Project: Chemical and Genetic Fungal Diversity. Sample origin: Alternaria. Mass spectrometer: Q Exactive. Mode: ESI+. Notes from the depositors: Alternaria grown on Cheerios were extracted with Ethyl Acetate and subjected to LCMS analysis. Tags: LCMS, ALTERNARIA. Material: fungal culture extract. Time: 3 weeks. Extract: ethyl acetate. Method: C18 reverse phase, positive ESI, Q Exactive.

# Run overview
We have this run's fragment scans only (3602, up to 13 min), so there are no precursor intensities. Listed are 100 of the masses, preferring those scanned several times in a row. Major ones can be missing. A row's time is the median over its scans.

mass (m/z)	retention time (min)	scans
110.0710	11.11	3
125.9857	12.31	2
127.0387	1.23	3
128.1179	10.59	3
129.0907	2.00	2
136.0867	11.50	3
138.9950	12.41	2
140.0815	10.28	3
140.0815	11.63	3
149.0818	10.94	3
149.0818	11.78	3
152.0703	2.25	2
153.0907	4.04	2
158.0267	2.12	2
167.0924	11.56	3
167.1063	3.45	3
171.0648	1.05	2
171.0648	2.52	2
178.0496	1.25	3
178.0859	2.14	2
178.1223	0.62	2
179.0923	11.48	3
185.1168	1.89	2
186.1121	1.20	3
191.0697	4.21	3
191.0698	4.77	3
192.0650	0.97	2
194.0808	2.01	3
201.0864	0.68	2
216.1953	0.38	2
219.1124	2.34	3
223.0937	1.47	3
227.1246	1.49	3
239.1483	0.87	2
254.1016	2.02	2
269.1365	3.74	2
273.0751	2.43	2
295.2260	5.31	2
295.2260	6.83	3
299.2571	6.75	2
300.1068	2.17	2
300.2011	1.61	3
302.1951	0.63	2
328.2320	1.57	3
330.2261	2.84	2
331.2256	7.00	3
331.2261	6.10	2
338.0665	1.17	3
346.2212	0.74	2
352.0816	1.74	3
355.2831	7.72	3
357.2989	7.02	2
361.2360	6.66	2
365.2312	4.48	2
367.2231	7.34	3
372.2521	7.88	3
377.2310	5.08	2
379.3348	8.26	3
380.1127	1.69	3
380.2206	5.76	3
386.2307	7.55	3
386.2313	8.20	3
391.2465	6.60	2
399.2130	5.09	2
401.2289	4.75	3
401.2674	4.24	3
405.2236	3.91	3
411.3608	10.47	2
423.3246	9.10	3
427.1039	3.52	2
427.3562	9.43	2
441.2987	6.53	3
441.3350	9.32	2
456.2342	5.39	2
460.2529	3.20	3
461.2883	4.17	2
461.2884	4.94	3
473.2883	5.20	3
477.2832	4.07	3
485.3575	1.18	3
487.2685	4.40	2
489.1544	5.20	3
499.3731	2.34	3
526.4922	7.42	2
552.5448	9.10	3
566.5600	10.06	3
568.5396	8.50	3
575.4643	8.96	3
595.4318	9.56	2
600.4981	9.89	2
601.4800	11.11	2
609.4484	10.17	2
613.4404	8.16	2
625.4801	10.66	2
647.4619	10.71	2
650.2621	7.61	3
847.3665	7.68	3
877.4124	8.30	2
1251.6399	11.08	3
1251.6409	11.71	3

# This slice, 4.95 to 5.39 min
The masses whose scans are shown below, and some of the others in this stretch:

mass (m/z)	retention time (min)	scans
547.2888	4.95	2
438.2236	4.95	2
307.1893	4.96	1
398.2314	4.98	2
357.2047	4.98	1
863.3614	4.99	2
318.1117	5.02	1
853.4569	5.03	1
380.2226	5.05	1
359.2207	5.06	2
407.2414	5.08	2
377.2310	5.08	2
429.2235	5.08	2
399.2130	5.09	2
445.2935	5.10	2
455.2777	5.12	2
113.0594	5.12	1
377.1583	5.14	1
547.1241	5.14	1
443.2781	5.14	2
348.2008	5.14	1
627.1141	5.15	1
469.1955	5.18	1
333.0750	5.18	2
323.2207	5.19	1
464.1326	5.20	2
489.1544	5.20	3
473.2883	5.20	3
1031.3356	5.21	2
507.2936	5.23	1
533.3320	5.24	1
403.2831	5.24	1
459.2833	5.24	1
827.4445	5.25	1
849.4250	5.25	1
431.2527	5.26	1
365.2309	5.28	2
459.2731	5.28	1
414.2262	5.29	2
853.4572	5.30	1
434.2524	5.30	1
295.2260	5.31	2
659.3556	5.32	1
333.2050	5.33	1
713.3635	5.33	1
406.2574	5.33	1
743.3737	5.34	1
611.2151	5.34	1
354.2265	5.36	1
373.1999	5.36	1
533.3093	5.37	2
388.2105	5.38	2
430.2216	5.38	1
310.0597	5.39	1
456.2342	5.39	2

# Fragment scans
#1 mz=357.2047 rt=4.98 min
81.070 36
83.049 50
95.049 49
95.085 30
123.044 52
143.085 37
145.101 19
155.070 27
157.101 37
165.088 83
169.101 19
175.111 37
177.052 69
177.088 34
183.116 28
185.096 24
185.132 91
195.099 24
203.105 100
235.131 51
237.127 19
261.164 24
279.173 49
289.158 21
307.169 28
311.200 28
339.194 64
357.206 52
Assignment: The ion is C22H29O4+. Confidence 1.00.
Peak assignments:
81.070 C6H9+
83.049 C5H7O+
95.049 C6H7O+
95.085 C7H11+
123.044 C7H7O2+
143.085 C11H11+
145.101 C11H13+
155.070 C8H11O3+
157.101 C12H13+
169.101 C13H13+
175.111 C12H15O+
183.116 C14H15+
185.096 C13H13O+
185.132 C14H17+
237.127 C17H17O+
261.164 C20H21+
279.173 C20H23O+
289.158 C21H21O+
307.169 C21H23O2+
311.200 C21H27O2+
339.194 C22H27O3+
357.206 C22H29O4+ (precursor)

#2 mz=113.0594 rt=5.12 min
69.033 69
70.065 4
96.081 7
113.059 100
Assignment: [M+H-H2O]+ of C6H10O3; best candidate, uncertain: (Hydroxyethyl)methacrylate, C=C(C)C(=O)OCCO. Confidence 0.67.
Structure candidates for C6H10O3 [M+H-H2O]+, most likely first:
(Hydroxyethyl)methacrylate, C=C(C)C(=O)OCCO 67%
something else 33%
Peak assignments:
69.033 C4H5O+
113.059 C6H9O2+ (precursor)

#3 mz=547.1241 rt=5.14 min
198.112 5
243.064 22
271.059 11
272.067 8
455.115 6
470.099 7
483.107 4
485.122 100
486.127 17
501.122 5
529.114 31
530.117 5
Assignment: C29H23O11+; most likely C29H22O11 as [M+H]+. No structure assigned. Confidence 0.81.
Peak assignments:
243.064 C14H11O4+
271.059 C15H11O5+
483.107 C28H19O8+
485.122 C28H21O8+

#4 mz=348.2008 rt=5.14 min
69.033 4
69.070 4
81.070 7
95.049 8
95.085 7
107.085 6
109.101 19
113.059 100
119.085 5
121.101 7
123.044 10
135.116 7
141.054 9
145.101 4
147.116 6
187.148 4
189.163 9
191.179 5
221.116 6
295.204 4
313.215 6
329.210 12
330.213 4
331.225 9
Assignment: C16H30NO7+; most likely C16H26O7 as [M+NH4]+. No structure assigned. A better scan would help confirm this. Confidence 0.78.
Structure candidates for C16H26O7 [M+NH4]+, most likely first:
Tetraethylene glycol dimethacrylate, C=C(C)C(=O)OCCOCCOCCOCCOC(=O)C(=C)C 37%
something else 63%
Peak assignments:
69.033 C4H5O+
69.070 C5H9+
81.070 C6H9+
95.049 C6H7O+
95.085 C7H11+
107.085 C8H11+
109.101 C8H13+
113.059 C6H9O2+
119.085 C9H11+
123.044 C7H7O2+
135.116 C10H15+
141.054 C7H9O3+
145.101 C11H13+
147.116 C11H15+
187.148 C14H19+
189.163 C14H21+
191.179 C14H23+
221.116 C13H17O3+

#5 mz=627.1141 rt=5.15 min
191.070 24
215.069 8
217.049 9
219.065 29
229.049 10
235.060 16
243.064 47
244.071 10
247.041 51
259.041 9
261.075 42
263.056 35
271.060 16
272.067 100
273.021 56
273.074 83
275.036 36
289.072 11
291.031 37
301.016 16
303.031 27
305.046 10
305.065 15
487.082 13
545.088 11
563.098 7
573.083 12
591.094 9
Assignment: Best ion formula, uncertain: C30H27O13S+. This ion alone may not settle the call. Confidence 0.75.
Peak assignments:
191.070 C11H11O3+
215.069 C13H11O3+
217.049 C12H9O4+
219.065 C12H11O4+
229.049 C13H9O4+
235.060 C12H11O5+
243.064 C14H11O4+
247.041 C13H11O3S+
259.041 C14H11O3S+
261.075 C14H13O5+
271.060 C15H11O5+
272.067 C15H12O5+•
273.021 C14H9O4S+
273.074 C15H13O5+
275.036 C14H11O4S+
291.031 C14H11O5S+
301.016 C15H9O5S+
303.031 C15H11O5S+
305.065 C15H13O7+
545.088 C29H21O9S+
563.098 C29H23O10S+
573.083 C30H21O10S+
591.094 C30H23O11S+

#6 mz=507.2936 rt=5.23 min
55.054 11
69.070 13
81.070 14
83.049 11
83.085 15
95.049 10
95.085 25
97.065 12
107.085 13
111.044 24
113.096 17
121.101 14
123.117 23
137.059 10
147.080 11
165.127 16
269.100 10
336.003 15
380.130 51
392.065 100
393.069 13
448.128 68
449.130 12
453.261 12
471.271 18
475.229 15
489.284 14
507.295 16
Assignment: The ion is C28H43O8+. This ion alone may not settle the call.

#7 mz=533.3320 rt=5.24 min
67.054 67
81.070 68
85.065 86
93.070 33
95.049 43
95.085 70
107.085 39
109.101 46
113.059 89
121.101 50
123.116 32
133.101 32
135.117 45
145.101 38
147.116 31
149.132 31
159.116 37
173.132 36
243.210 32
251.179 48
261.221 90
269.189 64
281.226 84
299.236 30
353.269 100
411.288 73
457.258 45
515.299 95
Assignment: C27H49O10+; most likely C27H48O10 as [M+H]+. No structure assigned. A better scan would help confirm this. Confidence 0.82.
Peak assignments:
67.054 C5H7+
81.070 C6H9+
85.065 C5H9O+
93.070 C7H9+
95.049 C6H7O+
95.085 C7H11+
107.085 C8H11+
109.101 C8H13+
113.059 C6H9O2+
123.116 C9H15+
133.101 C10H13+
135.117 C10H15+
145.101 C11H13+
147.116 C11H15+
149.132 C11H17+
159.116 C12H15+
173.132 C13H17+
243.210 C18H27+
251.179 C19H23+
261.221 C18H29O+
269.189 C19H25O+
281.226 C21H29+
353.269 C21H37O4+

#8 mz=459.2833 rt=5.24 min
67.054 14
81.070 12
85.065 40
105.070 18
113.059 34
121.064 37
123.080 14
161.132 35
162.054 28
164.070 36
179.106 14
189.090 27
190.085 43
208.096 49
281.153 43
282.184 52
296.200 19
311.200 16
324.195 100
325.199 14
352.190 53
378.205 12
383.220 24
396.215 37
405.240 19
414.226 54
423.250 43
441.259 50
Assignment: Best ion formula, uncertain: C26H39N2O5+. Confidence 0.77.
Peak assignments:
67.054 C5H7+
81.070 C6H9+
85.065 C5H9O+
105.070 C8H9+
113.059 C6H9O2+
121.064 C8H9O+
123.080 C8H11O+
161.132 C12H17+
162.054 C9H8NO2+
164.070 C9H10NO2+
179.106 C11H15O2+
189.090 C12H13O2+
190.085 C11H12NO2+
208.096 C11H14NO3+
281.153 C19H21O2+
282.184 C19H24NO+
296.200 C20H26NO+
311.200 C21H27O2+
324.195 C21H26NO2+
378.205 C24H28NO3+
383.220 C24H31O4+
396.215 C24H30NO4+
414.226 C24H32NO5+

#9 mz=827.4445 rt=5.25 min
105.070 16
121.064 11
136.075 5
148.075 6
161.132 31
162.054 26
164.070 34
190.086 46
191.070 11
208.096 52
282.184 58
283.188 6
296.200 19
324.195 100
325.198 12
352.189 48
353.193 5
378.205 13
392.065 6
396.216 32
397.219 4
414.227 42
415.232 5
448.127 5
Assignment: Best ion formula, uncertain: C48H63N2O10+. Confidence 0.77.
Peak assignments:
105.070 C8H9+
121.064 C8H9O+
136.075 C8H10NO+
148.075 C9H10NO+
161.132 C12H17+
162.054 C9H8NO2+
164.070 C9H10NO2+
190.086 C11H12NO2+
191.070 C11H11O3+
208.096 C11H14NO3+
282.184 C19H24NO+
296.200 C20H26NO+
324.195 C21H26NO2+
352.189 C22H26NO3+
378.205 C24H28NO3+
396.216 C24H30NO4+
414.227 C24H32NO5+

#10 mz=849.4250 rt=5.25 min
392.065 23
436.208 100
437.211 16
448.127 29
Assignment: Best ion formula, uncertain: C48H62N2NaO10+. This ion alone may not settle the call. Confidence 0.74.
Peak assignments:
392.065 C23H13NaO5+•
436.208 C24H31NNaO5+
448.127 C27H21NaO5+•

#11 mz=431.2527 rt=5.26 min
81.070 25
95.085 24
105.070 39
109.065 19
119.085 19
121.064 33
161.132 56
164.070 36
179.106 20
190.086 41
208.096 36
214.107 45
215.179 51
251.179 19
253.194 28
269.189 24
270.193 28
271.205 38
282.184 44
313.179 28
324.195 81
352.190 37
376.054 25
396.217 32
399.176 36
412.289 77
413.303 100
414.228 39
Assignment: C24H35N2O5+; most likely C24H31NO5 as [M+NH4]+. No structure assigned. Confidence 0.80.
Peak assignments:
81.070 C6H9+
95.085 C7H11+
105.070 C8H9+
109.065 C7H9O+
119.085 C9H11+
121.064 C8H9O+
161.132 C12H17+
164.070 C9H10NO2+
179.106 C11H15O2+
190.086 C11H12NO2+
208.096 C11H14NO3+
214.107 C10H16NO4+
215.179 C16H23+
251.179 C19H23+
253.194 C19H25+
269.189 C19H25O+
271.205 C19H27O+
282.184 C19H24NO+
313.179 C20H25O3+
324.195 C21H26NO2+
352.190 C22H26NO3+
396.217 C24H30NO4+
414.228 C24H32NO5+

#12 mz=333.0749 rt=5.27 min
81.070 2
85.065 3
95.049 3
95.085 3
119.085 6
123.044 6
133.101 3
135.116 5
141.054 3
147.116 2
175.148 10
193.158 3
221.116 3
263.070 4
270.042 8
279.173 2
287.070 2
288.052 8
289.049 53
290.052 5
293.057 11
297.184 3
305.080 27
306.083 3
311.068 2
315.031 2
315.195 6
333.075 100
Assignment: C20H13O5+; most likely C20H12O5 as [M+H]+. No structure assigned. Confidence 0.80.
Structure candidates for C20H12O5 [M+H]+, most likely first:
1,4,9-trihydroxy-1,2-dihydroperylene-3,10-dione, O=c1ccc2c3c(c4ccc(O)c5c(=O)ccc2c45)C(O)CC(O)=c13 11%
something else 89%
Peak assignments:
263.070 C17H11O3+
287.070 C19H11O3+
305.080 C19H13O4+
333.075 C20H13O5+ (precursor)

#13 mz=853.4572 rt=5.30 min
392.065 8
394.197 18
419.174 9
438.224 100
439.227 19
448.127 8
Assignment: Best ion formula, uncertain: C48H66N2NaO10+. This ion alone may not settle the call. Confidence 0.64.
Peak assignments:
394.197 C22H29NNaO4+
419.174 C28H23N2O2+
438.224 C24H33NNaO5+

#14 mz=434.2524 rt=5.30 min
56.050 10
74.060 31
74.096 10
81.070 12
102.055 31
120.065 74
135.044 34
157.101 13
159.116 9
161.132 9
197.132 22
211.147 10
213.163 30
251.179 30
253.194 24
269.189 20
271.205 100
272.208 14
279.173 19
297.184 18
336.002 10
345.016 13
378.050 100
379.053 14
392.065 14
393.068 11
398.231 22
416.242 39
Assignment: C24H36NO6+; most likely C24H35NO6 as [M+H]+. No structure assigned. Confidence 0.80.
Peak assignments:
56.050 C3H6N+
74.060 C3H8NO+
74.096 C4H12N+
81.070 C6H9+
102.055 C4H8NO2+
120.065 C4H10NO3+
135.044 C8H7O2+
157.101 C12H13+
159.116 C12H15+
161.132 C12H17+
197.132 C15H17+
211.147 C16H19+
213.163 C16H21+
251.179 C19H23+
253.194 C19H25+
269.189 C19H25O+
271.205 C19H27O+
297.184 C20H25O2+
398.231 C24H32NO4+
416.242 C24H34NO5+

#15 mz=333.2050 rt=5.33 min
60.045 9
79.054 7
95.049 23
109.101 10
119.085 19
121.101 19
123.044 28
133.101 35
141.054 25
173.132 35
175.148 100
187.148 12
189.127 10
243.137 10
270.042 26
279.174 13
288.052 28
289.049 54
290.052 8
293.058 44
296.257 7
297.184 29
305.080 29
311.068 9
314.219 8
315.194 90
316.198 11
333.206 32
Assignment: C20H29O4+; most likely C20H28O4 as [M+H]+. No structure assigned. Confidence 0.98.
Structure candidates for C20H28O4 [M+H]+, most likely first:
Marrubiin, CC1CC2OC(=O)C3(C)CCCC(C)(C23)C1(O)CCc1ccoc1 23%
CC1=CCCC2C1(C)C(O)CC(C)C21CC(c2ccoc2)OC1O 3%
something else 74%
Peak assignments:
79.054 C6H7+
95.049 C6H7O+
109.101 C8H13+
119.085 C9H11+
123.044 C7H7O2+
133.101 C10H13+
141.054 C7H9O3+
173.132 C13H17+
175.148 C13H19+
187.148 C14H19+
189.127 C13H17O+
243.137 C16H19O2+
279.174 C20H23O+
297.184 C20H25O2+
315.194 C20H27O3+
333.206 C20H29O4+ (precursor)

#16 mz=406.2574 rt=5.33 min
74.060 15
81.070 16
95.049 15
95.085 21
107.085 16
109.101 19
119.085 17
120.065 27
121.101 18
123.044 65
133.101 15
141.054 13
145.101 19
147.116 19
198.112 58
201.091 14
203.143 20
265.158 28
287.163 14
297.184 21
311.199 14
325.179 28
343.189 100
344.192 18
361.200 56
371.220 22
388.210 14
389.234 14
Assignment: The ion is C23H36NO5+. Confidence 0.99. Class: Prenol lipids.
Peak assignments:
81.070 C6H9+
95.049 C6H7O+
95.085 C7H11+
107.085 C8H11+
109.101 C8H13+
119.085 C9H11+
123.044 C7H7O2+
133.101 C10H13+
141.054 C7H9O3+
145.101 C11H13+
147.116 C11H15+
198.112 C10H16NO3+
201.091 C13H13O2+
203.143 C14H19O+
287.163 C18H23O3+
297.184 C20H25O2+
311.199 C21H27O2+
325.179 C21H25O3+
343.189 C21H27O4+
361.200 C21H29O5+
371.220 C23H31O4+

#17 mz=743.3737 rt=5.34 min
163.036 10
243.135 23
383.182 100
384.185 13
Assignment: Best ion formula, uncertain: C42H56NaO10+. Confidence 0.87. Class: Naphthopyrans.
Peak assignments:
163.036 C7H8NaO3+
243.135 C14H20NaO2+
383.182 C21H28NaO5+

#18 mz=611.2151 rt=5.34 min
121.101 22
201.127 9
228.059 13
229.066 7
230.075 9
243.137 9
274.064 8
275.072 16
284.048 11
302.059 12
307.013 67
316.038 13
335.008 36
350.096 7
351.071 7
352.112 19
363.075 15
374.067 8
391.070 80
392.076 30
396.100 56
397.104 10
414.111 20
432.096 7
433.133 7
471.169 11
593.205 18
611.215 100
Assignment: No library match. Tentative formulas, best first: C30H35N4O8S+ 0.22. Neutral losses: H2O to 593.205.

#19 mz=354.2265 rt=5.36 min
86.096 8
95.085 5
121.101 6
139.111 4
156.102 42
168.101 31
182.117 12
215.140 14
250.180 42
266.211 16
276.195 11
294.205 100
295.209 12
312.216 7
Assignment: C19H32NO5+; most likely C19H31NO5 as [M+H]+. No structure assigned. Confidence 0.94.
Peak assignments:
86.096 C5H12N+
95.085 C7H11+
139.111 C9H15O+
156.102 C8H14NO2+
168.101 C9H14NO2+
182.117 C10H16NO2+
250.180 C15H24NO2+
266.211 C16H28NO2+
276.195 C17H26NO2+
294.205 C17H28NO3+
312.216 C17H30NO4+

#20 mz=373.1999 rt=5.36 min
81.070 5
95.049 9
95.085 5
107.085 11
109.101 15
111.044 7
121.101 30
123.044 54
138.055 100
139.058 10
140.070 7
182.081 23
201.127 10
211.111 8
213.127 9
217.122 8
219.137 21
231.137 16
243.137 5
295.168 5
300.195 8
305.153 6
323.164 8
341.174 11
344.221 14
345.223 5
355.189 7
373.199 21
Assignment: The ion is C22H29O5+. Confidence 1.00. Class: Prenol lipids.
Peak assignments:
81.070 C6H9+
95.049 C6H7O+
95.085 C7H11+
107.085 C8H11+
109.101 C8H13+
111.044 C6H7O2+
123.044 C7H7O2+
201.127 C14H17O+
211.111 C15H15O+
213.127 C15H17O+
217.122 C14H17O2+
219.137 C14H19O2+
231.137 C15H19O2+
243.137 C16H19O2+
295.168 C20H23O2+
305.153 C21H21O2+
323.164 C21H23O3+
341.174 C21H25O4+
355.189 C22H27O4+
373.199 C22H29O5+ (precursor)

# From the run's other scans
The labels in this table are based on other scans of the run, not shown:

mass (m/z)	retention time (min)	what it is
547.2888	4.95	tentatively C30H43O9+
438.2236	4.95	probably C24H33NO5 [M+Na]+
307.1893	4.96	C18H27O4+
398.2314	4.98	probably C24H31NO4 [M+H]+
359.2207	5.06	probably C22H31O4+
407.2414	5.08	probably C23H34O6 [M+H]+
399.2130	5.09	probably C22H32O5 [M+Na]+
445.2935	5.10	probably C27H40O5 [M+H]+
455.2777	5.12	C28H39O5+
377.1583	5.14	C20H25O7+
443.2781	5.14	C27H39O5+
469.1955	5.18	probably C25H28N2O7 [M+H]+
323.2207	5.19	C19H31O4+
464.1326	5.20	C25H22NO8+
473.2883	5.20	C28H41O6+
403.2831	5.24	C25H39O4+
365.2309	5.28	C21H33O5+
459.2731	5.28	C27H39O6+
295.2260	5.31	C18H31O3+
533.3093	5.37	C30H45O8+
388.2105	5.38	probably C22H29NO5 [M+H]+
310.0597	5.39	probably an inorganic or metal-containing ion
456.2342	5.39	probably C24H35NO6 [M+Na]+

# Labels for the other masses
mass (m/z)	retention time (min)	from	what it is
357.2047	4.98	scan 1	C22H29O4+
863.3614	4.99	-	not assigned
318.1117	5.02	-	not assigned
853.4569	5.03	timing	probably [2M+Na]+ of the molecule that gives 438.2236 (C24H33NO5)
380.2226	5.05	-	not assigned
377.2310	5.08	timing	probably [M+H]+ of the molecule that gives 399.2130 (C22H32O5)
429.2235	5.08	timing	probably [M+Na]+ of the molecule that gives 407.2414 (C23H34O6)
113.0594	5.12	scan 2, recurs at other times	tentatively (Hydroxyethyl)methacrylate, C6H10O3 [M+H-H2O]+, usually a lab contaminant (perhaps background, or a peak's tail)
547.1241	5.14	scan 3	probably C29H22O11 [M+H]+
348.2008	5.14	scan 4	probably C16H26O7 [M+NH4]+
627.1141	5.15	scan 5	tentatively C30H27O13S+
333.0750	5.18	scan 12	probably C20H12O5 [M+H]+
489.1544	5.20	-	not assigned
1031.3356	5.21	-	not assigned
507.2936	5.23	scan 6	probably C28H43O8+
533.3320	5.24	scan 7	probably C27H48O10 [M+H]+
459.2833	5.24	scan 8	tentatively C26H39N2O5+
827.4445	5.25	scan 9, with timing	probably [2M+H]+ of the molecule that gives 431.2527 (C24H31NO5)
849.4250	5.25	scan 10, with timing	probably [2M+Na]+ of the molecule that gives 431.2527 (C24H31NO5)
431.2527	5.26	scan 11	probably C24H31NO5 [M+NH4]+
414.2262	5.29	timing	probably [M+H]+ of the molecule that gives 431.2527 (C24H31NO5)
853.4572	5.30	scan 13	tentatively C48H66N2NaO10+
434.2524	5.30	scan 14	probably C24H35NO6 [M+H]+
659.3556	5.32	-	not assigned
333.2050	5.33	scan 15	probably C20H28O4 [M+H]+
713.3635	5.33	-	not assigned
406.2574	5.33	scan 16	C23H36NO5+
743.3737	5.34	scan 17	tentatively C42H56NaO10+
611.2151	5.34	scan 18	not assigned
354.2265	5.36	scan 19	probably C19H31NO5 [M+H]+
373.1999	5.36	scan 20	C22H29O5+
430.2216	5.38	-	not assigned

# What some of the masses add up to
- At 4.95 min, 2 masses probably come from one molecule, C24H33NO5: 438.2236 [M+Na]+ and 853.4569 [2M+Na]+.
- At 5.08 min, 2 masses probably come from one molecule, C23H34O6: 407.2414 [M+H]+ and 429.2235 [M+Na]+.
- At 5.09 min, 2 masses probably come from one molecule, C22H32O5: 399.2130 [M+Na]+ and 377.2310 [M+H]+.
- At 5.26 min, 4 masses probably come from one molecule, C24H31NO5: 431.2527 [M+NH4]+, 414.2262 [M+H]+, 827.4445 [2M+H]+ and 849.4250 [2M+Na]+.